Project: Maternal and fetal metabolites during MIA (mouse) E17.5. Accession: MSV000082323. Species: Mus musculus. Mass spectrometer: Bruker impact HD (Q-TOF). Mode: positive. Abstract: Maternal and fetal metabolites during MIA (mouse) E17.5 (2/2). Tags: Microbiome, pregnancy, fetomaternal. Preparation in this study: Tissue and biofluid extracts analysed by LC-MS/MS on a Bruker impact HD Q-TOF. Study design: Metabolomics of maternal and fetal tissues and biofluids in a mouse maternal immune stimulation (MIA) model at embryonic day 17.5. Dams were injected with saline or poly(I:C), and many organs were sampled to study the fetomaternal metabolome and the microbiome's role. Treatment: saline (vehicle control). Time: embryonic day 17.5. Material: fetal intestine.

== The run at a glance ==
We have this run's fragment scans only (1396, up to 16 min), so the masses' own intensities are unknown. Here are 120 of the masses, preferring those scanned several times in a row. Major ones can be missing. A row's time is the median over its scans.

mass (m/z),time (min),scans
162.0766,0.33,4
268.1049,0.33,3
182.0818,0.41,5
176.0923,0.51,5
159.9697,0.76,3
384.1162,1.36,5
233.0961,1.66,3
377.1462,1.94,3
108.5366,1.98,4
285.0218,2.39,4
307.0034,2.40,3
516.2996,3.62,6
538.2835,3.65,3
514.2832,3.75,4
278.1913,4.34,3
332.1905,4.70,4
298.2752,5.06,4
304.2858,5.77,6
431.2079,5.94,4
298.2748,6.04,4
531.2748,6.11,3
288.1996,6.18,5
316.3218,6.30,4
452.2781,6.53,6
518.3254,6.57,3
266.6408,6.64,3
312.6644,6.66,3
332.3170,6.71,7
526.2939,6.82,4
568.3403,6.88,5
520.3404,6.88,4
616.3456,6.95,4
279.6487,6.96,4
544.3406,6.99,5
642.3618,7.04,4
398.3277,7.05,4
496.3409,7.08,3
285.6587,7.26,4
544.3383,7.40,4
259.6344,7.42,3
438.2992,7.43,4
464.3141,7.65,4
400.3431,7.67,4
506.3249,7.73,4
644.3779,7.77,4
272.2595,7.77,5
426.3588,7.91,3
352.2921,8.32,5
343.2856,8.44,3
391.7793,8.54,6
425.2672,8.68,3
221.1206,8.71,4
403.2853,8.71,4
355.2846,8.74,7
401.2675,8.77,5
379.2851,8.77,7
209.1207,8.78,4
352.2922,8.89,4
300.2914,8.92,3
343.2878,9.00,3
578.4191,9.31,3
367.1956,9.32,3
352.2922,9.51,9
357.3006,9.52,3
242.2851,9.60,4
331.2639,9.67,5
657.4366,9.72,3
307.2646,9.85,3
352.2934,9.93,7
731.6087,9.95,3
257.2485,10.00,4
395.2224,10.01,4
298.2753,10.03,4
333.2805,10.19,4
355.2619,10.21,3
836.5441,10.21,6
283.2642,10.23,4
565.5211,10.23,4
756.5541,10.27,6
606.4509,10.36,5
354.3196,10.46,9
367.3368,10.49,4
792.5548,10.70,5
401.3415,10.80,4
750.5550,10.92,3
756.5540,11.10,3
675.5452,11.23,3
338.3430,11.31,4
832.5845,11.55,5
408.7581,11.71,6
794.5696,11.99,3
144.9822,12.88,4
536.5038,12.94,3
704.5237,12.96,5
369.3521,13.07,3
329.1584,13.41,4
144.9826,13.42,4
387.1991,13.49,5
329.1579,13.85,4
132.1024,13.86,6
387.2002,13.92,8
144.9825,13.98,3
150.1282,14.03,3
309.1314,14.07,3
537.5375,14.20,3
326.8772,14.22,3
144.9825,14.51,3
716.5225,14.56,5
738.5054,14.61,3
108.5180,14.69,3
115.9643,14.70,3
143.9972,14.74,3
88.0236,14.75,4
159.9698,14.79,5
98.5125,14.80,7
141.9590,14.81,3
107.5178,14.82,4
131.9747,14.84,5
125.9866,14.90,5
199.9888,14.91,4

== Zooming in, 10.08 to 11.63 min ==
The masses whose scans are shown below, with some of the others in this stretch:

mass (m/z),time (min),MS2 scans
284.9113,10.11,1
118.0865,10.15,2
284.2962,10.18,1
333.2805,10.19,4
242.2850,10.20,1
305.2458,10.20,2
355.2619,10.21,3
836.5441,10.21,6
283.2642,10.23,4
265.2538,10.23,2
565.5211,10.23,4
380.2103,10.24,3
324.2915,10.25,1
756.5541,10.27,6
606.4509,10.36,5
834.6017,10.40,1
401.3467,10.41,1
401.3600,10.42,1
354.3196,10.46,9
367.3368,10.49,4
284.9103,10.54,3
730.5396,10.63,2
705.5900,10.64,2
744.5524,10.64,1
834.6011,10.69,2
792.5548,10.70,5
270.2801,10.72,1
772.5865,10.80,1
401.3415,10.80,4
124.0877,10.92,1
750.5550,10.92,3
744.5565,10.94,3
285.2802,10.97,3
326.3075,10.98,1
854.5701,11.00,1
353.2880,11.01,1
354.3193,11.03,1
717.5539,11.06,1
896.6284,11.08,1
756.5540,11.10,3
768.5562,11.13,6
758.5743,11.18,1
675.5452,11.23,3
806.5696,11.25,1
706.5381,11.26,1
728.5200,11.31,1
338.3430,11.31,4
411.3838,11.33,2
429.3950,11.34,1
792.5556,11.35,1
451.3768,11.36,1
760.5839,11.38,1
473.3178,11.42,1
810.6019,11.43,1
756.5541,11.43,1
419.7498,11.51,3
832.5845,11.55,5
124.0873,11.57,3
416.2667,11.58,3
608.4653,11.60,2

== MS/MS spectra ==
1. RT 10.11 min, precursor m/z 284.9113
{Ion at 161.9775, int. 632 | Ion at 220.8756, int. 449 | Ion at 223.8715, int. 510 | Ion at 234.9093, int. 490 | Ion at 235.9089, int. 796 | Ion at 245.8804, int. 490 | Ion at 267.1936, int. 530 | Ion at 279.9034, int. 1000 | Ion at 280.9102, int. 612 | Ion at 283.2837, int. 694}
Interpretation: Likely inorganic or metal-containing ion. Confidence 0.65.

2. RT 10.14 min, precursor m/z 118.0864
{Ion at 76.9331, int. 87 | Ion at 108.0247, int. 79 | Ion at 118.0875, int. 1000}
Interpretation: Best ion formula, uncertain: C5H12NO2+. This scan alone may not settle the call.

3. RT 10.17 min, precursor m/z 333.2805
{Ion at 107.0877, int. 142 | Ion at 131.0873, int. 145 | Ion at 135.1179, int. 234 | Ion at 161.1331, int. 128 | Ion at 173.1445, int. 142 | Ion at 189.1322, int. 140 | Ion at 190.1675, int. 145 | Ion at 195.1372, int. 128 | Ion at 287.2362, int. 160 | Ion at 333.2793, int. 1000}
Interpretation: The ion is C22H37O2+. This scan alone may not settle the call.

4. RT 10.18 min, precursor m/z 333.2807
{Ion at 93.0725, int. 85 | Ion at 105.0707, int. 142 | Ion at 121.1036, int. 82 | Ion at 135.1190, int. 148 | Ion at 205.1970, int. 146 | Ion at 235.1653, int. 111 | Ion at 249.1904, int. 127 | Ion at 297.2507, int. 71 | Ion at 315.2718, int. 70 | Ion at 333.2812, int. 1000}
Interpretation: The ion is C22H37O2+. This scan alone may not settle the call.

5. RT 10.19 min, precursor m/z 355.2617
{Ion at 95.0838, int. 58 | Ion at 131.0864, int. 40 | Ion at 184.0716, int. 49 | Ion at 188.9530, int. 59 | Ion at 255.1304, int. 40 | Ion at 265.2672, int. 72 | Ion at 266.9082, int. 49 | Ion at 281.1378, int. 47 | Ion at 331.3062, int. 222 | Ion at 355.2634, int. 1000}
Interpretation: The ion is C22H36NaO2+. Another ion of the same compound would help confirm this.

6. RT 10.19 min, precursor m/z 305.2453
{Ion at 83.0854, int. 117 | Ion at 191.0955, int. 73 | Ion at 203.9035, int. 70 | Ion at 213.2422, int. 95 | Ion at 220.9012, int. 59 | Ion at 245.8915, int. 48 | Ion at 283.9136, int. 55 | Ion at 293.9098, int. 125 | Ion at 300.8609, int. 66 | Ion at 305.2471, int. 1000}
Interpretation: The ion is C18H34NaO2+. Another ion of the same compound would help confirm this.

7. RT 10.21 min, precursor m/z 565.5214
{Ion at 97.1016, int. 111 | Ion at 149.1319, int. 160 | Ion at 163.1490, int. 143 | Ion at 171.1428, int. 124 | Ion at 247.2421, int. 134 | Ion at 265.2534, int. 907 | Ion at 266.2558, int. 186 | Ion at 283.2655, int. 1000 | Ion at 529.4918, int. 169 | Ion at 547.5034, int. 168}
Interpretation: The ion is C36H69O4+.

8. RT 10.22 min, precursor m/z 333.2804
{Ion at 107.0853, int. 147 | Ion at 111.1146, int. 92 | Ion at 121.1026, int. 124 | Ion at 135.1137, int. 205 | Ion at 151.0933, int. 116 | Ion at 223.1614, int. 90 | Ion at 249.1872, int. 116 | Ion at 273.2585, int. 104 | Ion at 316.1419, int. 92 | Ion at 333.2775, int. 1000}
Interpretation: The ion is C22H37O2+. This scan alone may not settle the call.

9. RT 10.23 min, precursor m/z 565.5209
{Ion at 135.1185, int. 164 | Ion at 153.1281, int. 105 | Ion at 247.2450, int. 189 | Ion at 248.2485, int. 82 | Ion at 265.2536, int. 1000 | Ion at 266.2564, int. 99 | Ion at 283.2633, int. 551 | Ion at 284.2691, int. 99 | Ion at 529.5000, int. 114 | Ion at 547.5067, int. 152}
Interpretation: Best ion formula, uncertain: C36H69O4+. This scan alone may not settle the call. Confidence 0.83.
Fragment ions: m/z 547.5067 C36H67O3+; m/z 529.5000 C36H65O2+; m/z 283.2633 C18H35O2+; m/z 265.2536 C18H33O+; m/z 153.1281 C10H17O+

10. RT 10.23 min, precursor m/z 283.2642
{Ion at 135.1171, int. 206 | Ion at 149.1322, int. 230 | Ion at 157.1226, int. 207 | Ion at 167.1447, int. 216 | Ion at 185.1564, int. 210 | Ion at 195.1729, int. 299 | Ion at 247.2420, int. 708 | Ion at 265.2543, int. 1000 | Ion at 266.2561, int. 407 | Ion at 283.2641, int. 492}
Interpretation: The ion is C18H35O2+. This scan alone may not settle the call. Confidence 0.97.
Fragment ions: m/z 283.2641 precursor; m/z 265.2543 C18H33O+; m/z 247.2420 C18H31+; m/z 157.1226 C9H17O2+; m/z 149.1322 C11H17+; m/z 135.1171 C10H15+

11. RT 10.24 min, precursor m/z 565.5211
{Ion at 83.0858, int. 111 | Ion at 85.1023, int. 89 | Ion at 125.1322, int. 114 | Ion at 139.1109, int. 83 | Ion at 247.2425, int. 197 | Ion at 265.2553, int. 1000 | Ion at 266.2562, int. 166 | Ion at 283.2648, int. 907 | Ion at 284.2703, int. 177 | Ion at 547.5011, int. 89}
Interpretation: Best ion formula, uncertain: C36H69O4+. This scan alone may not settle the call.

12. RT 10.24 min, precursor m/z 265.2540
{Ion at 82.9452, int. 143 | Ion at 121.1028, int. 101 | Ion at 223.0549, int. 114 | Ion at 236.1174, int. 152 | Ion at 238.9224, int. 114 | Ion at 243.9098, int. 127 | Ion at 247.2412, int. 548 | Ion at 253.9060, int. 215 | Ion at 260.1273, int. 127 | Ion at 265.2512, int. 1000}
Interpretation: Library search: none. Formula: undetermined.

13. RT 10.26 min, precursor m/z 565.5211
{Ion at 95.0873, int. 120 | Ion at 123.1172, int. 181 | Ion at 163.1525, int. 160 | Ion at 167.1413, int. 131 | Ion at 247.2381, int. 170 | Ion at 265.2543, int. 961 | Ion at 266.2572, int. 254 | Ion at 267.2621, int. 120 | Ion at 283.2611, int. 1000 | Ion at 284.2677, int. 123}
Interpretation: Best ion formula, uncertain: C36H69O4+.

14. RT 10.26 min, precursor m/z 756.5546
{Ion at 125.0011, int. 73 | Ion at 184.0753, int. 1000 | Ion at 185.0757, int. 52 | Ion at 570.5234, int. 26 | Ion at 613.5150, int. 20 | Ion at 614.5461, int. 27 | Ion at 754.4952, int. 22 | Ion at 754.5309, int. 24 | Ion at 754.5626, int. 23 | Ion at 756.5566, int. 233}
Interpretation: C42H79NO8P+; most likely C42H78NO8P as [M+H]+. No structure assigned. Confidence 0.88. Likely class: Glycerophospholipids. This scan alone may not settle the call.
Fragment ions: m/z 756.5566 precursor; m/z 184.0753 C12H10NO+

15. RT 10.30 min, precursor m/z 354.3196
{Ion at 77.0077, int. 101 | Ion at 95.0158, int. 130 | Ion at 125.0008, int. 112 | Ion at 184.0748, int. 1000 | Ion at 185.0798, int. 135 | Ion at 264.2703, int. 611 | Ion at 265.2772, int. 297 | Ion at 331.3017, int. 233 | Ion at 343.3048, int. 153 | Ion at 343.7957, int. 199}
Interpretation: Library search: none. Formula: undetermined.

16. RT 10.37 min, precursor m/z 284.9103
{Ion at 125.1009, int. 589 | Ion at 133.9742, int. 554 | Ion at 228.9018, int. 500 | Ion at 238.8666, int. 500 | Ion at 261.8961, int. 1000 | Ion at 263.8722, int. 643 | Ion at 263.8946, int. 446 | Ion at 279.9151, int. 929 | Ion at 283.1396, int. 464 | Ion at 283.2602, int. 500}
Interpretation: Likely inorganic or metal-containing ion. Confidence 0.65.

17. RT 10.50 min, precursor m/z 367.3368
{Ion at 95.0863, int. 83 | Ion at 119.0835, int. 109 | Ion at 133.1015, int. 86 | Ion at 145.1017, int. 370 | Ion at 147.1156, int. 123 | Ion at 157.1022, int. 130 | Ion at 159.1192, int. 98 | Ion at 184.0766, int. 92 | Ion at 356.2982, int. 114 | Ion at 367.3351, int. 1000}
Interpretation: The ion is C27H43+.

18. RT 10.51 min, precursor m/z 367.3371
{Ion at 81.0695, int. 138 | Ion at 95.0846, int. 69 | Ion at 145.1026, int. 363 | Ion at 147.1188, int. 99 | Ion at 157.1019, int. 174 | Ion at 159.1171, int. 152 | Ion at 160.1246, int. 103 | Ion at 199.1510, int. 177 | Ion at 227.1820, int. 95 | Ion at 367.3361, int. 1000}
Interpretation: Best ion formula, uncertain: C27H43+.

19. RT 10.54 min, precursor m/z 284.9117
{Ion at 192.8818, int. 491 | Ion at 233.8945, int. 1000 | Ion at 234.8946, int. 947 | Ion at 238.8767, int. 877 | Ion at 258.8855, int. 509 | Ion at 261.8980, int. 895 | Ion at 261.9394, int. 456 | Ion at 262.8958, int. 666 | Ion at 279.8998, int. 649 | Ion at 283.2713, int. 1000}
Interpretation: Likely inorganic or metal-containing ion. Confidence 0.65.

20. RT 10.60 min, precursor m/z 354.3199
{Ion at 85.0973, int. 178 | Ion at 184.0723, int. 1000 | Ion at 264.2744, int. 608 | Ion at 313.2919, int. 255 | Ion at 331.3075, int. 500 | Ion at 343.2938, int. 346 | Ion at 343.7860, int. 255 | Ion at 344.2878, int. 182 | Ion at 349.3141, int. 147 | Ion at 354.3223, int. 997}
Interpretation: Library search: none. Formula: undetermined.

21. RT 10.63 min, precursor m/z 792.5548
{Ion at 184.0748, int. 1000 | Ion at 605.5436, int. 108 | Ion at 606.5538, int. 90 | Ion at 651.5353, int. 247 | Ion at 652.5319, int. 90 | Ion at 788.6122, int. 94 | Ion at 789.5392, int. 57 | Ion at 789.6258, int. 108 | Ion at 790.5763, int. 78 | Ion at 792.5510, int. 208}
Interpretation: The ion is C45H79NO8P+. This scan alone may not settle the call.

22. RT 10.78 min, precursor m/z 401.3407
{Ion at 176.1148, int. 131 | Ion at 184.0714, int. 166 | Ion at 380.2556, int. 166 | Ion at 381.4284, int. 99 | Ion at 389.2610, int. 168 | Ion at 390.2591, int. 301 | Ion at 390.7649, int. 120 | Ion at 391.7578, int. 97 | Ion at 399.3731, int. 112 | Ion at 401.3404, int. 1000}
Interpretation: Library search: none. Formula: undetermined.

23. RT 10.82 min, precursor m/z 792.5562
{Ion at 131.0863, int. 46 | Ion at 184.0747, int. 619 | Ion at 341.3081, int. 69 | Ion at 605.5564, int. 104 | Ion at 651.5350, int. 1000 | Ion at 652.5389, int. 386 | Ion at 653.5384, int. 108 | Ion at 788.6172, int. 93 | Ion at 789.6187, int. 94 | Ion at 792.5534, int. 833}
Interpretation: The ion is C45H79NO8P+.

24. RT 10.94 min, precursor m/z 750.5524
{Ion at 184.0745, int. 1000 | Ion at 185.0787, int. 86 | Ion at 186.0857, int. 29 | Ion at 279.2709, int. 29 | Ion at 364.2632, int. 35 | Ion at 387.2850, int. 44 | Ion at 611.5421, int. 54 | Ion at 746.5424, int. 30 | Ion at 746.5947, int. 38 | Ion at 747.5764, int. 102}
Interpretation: Tentatively palmitoyl monothiophosphatidylcholine, CCCCCCCCCCCCCCCC(=O)OCC(COP(=O)([O-])OCC[N+](C)(C)C)SC(=O)CCCCCCCCCCCCCCC or a related isomer (C40H80NO7PS, [M+H]+). This scan alone may not settle the call. Confidence 0.65.
Fragment ions: m/z 611.5421 C38H75O3S+; m/z 184.0745 C5H15NO4P+
Possible structures (probability): palmitoyl monothiophosphatidylcholine, CCCCCCCCCCCCCCCC(=O)OCC(COP(=O)([O-])OCC[N+](C)(C)C)SC(=O)CCCCCCCCCCCCCCC as [M+H]+ 0.24; palmitoyl monothiophosphatidylcholine, CCCCCCCCCCCCCCCC(=O)OCC(COP(=O)(O)OCC[N+](C)(C)C)SC(=O)CCCCCCCCCCCCCCC as [M]+ 0.18; not listed 0.58

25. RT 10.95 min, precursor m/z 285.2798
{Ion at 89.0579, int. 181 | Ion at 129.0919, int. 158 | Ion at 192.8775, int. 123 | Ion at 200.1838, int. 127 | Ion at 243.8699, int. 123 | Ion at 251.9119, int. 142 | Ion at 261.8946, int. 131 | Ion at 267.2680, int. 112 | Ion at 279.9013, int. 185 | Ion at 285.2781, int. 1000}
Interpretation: Best ion formula, uncertain: C18H37O2+.

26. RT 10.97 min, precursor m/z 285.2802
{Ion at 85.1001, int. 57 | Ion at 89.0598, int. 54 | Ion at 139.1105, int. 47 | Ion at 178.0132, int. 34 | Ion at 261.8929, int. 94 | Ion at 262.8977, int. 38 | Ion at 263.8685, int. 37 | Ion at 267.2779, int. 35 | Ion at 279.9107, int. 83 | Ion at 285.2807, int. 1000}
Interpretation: Best ion formula, uncertain: C18H37O2+. This scan alone may not settle the call.

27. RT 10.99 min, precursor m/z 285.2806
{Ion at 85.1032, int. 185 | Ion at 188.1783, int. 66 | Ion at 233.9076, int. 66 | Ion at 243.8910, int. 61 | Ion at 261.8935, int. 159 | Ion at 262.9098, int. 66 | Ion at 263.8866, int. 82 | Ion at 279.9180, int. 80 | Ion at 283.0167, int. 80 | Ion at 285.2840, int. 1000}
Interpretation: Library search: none. Formula: undetermined.

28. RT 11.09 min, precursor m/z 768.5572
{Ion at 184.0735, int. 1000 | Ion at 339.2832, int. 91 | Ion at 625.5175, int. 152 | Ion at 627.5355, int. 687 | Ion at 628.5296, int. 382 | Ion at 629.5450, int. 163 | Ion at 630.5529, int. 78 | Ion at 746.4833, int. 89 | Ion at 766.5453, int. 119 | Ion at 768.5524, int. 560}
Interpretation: Best ion formula, uncertain: C43H79NO8P+. Confidence 0.83. Likely class: Glycerophospholipids.
Fragment ions: m/z 768.5524 precursor; m/z 628.5296 C40H70NO4+; m/z 627.5355 C41H71O4+; m/z 184.0735 C5H15NO4P+

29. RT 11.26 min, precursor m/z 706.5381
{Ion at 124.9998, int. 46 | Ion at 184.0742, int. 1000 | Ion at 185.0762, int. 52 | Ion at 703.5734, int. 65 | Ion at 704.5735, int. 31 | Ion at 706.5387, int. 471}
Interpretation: [M+H]+ of PC 30:0, C38H76NO8P (rule-based lipid annotation).
Fragment ions: m/z 706.5387 precursor; m/z 184.0742 C5H15NO4P+; m/z 124.9998 C2H6O4P+

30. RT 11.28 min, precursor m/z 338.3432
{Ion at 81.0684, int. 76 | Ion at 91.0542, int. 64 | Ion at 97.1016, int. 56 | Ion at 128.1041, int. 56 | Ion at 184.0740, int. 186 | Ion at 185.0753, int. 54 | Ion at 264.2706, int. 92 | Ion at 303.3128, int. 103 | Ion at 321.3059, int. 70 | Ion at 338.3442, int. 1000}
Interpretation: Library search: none. Formula: undetermined. Fragments with one fitting formula: 97.1016 C7H13+, 91.0542 C7H7+. Often a marker: 91.0542 (benzyl or tropylium); isomers are possible.

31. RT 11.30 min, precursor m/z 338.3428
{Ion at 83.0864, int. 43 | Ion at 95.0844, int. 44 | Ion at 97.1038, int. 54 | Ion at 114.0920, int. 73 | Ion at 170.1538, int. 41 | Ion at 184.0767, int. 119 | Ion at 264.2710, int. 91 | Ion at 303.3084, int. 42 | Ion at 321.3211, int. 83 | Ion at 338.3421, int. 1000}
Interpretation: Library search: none. Formula: undetermined. Fragments with one fitting formula: 114.0920 C6H12NO+, 83.0864 C6H11+.

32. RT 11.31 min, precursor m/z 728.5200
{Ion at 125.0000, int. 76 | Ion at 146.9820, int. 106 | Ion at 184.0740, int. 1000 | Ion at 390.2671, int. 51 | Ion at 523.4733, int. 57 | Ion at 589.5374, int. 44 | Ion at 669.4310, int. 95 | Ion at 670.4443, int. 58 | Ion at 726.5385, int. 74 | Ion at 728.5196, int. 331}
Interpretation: Elutes with scan 29, and the two masses fit one molecule, C38H76NO8P, as [M+H]+ there and [M+Na]+ here. So this ion is probably C38H76NNaO8P+.
Fragment ions: m/z 728.5196 precursor; m/z 670.4443 C34H66NNaO8P+; m/z 146.9820 C2H5NaO4P+

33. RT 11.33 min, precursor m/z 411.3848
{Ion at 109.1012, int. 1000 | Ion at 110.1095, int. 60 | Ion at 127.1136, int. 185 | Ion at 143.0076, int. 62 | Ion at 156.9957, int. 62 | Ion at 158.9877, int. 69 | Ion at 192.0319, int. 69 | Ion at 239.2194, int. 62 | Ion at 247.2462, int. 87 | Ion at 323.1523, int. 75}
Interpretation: Best ion formula, uncertain: C26H51O3+. Confidence 0.57.
Fragment ions: m/z 109.1012 C8H13+

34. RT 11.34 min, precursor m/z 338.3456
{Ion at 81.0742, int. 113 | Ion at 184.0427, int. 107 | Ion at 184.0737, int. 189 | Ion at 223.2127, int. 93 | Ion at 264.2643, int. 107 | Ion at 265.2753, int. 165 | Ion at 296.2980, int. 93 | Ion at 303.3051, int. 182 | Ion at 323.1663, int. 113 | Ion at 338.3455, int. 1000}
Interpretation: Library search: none. Formula: undetermined. Precursor loses C3H6 to 296.2980.

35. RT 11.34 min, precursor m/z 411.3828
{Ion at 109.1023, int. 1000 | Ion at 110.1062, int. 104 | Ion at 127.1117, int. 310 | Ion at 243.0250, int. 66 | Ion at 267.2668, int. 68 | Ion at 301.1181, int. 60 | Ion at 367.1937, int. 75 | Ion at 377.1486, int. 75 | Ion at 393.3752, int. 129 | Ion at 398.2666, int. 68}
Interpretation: Best ion formula, uncertain: C26H51O3+. Confidence 0.59.
Fragment ions: m/z 393.3752 C26H49O2+; m/z 127.1117 C8H15O+; m/z 109.1023 C8H13+

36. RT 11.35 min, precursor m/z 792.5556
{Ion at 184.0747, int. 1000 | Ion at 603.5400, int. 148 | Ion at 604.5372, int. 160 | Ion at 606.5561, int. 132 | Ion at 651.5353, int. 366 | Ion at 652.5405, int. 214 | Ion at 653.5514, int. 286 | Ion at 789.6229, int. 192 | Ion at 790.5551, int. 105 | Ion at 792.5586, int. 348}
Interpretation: The ion is C45H79NO8P+. This scan alone may not settle the call.

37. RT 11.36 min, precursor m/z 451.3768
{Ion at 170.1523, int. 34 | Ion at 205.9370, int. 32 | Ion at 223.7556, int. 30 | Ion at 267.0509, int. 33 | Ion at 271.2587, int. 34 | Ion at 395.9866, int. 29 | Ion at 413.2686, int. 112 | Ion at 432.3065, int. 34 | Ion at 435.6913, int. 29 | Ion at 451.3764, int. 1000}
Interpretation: Best ion formula, uncertain: C26H52NaO4+. Another ion of the same compound would help confirm this.

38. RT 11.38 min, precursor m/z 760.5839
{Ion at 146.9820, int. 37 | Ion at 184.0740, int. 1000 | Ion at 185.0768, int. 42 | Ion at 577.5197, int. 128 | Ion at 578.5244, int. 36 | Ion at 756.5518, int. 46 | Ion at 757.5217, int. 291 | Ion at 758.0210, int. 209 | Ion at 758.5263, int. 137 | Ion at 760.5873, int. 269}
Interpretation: [M+H]+ of PC 34:1, C42H82NO8P. Confidence 0.96.
Fragment ions: m/z 760.5873 precursor; m/z 577.5197 C37H69O4+; m/z 184.0740 C5H15NO4P+

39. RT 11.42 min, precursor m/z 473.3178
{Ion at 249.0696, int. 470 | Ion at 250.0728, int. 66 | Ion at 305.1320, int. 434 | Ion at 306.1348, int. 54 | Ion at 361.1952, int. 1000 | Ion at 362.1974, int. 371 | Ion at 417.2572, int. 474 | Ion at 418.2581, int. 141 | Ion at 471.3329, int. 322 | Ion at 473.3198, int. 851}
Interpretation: C29H46O3P+; most likely C29H45O3P as [M+H]+. No structure assigned. Confidence 0.91. Likely class: Benzene and substituted derivatives.
Fragment ions: m/z 473.3198 precursor; m/z 417.2572 C25H38O3P+; m/z 361.1952 C21H30O3P+; m/z 305.1320 C17H22O3P+
Possible structures for C29H45O3P [M+H]+ (probability): CC(C)(C)c1ccc(OP(C)(=O)Oc2ccc(C(C)(C)C)cc2C(C)(C)C)c(C(C)(C)C)c1 0.25; bis(2,4-ditert-butylphenyl) methyl phosphite, COP(Oc1ccc(C(C)(C)C)cc1C(C)(C)C)Oc1ccc(C(C)(C)C)cc1C(C)(C)C 0.14; Cc1cc(C(C)(C)C)c(OP(O)Oc2ccc(C(C)(C)C)cc2C(C)(C)C)c(C(C)(C)C)c1 0.11; not listed 0.50

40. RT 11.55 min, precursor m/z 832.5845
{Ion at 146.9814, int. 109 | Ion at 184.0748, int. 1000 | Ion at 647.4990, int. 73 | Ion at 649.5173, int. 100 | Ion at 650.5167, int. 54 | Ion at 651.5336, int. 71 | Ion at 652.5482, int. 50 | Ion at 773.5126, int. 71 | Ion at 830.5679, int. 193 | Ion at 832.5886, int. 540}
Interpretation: The ion is C48H83NO8P+. This scan alone may not settle the call.

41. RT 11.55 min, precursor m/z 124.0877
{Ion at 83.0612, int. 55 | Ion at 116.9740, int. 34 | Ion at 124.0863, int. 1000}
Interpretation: Best ion formula, uncertain: C6H10N3+. This scan alone may not settle the call. Confidence 0.63.
Fragment ions: m/z 124.0863 precursor; m/z 83.0612 C4H7N2+

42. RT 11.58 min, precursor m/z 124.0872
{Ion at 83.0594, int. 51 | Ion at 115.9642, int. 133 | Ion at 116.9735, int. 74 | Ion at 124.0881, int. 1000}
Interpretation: The ion is C6H10N3+. This scan alone may not settle the call.

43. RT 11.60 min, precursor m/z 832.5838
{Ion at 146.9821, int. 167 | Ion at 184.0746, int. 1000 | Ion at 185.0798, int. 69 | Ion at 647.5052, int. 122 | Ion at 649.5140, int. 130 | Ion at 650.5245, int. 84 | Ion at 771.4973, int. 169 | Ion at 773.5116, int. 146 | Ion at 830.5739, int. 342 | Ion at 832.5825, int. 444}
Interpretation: Best ion formula, uncertain: C46H84NNaO8P+. Confidence 0.75. Likely class: Glycerophospholipids. This scan alone may not settle the call.
Fragment ions: m/z 832.5825 precursor; m/z 773.5116 C43H75NaO8P+; m/z 650.5245 C37H74NNaO4P+; m/z 146.9821 C2H5NaO4P+

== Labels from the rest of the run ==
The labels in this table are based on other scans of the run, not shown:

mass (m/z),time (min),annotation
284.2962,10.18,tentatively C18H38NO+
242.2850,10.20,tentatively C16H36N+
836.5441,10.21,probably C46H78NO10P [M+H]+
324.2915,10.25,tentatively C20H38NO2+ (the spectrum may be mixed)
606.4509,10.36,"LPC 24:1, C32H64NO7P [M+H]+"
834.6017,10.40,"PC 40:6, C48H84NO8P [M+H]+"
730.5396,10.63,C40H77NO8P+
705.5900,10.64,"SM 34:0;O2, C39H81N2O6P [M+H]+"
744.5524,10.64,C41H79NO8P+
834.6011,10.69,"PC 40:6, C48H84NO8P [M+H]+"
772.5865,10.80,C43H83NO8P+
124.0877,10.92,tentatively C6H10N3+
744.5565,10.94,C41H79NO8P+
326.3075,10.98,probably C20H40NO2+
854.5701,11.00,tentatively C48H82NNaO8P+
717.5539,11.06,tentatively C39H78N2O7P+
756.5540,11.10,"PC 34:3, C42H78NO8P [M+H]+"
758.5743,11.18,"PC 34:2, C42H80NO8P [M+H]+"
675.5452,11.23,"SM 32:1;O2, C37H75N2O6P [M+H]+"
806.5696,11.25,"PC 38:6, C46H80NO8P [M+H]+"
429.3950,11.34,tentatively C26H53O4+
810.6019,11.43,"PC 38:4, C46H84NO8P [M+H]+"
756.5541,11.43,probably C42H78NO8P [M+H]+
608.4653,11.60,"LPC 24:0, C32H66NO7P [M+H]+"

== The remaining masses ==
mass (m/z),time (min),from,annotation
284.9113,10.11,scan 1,probably an inorganic or metal-containing ion
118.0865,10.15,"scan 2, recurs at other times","tentatively C5H12NO2+ (perhaps background, or a peak's tail)"
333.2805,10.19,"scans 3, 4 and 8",probably C22H37O2+
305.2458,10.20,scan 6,probably C18H34NaO2+
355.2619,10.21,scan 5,probably C22H36NaO2+
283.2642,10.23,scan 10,probably C18H35O2+
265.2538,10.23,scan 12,unknown
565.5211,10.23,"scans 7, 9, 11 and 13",probably C36H69O4+
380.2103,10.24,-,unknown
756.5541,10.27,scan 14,probably C42H78NO8P [M+H]+
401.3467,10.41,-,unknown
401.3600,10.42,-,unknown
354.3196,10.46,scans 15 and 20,unknown
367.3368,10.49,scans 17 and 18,probably C27H43+
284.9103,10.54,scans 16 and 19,probably an inorganic or metal-containing ion
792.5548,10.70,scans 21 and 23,probably C45H79NO8P+
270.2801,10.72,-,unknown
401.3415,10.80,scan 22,unknown
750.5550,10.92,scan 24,"tentatively palmitoyl monothiophosphatidylcholine or an isomer, C40H80NO7PS [M+H]+"
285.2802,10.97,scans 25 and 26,tentatively C18H37O2+
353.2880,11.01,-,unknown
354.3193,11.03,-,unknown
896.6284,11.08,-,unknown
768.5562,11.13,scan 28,tentatively C43H79NO8P+
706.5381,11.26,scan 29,"PC 30:0, C38H76NO8P [M+H]+"
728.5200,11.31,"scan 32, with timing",probably [M+Na]+ of the molecule that gives 706.5381 (PC 30:0)
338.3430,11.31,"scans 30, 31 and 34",unknown
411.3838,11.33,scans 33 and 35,tentatively C26H51O3+
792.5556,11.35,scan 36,probably C45H79NO8P+
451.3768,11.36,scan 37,tentatively C26H52NaO4+
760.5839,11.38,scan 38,"PC 34:1, C42H82NO8P [M+H]+"
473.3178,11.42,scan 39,probably C29H45O3P [M+H]+
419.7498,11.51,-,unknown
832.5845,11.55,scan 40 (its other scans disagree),probably C48H83NO8P+
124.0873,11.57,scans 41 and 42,tentatively C6H10N3+
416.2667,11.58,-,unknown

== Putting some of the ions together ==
- At 11.26 min, 2 masses probably come from one molecule, PC 30:0 (C38H76NO8P): 706.5381 [M+H]+ and 728.5200 [M+Na]+.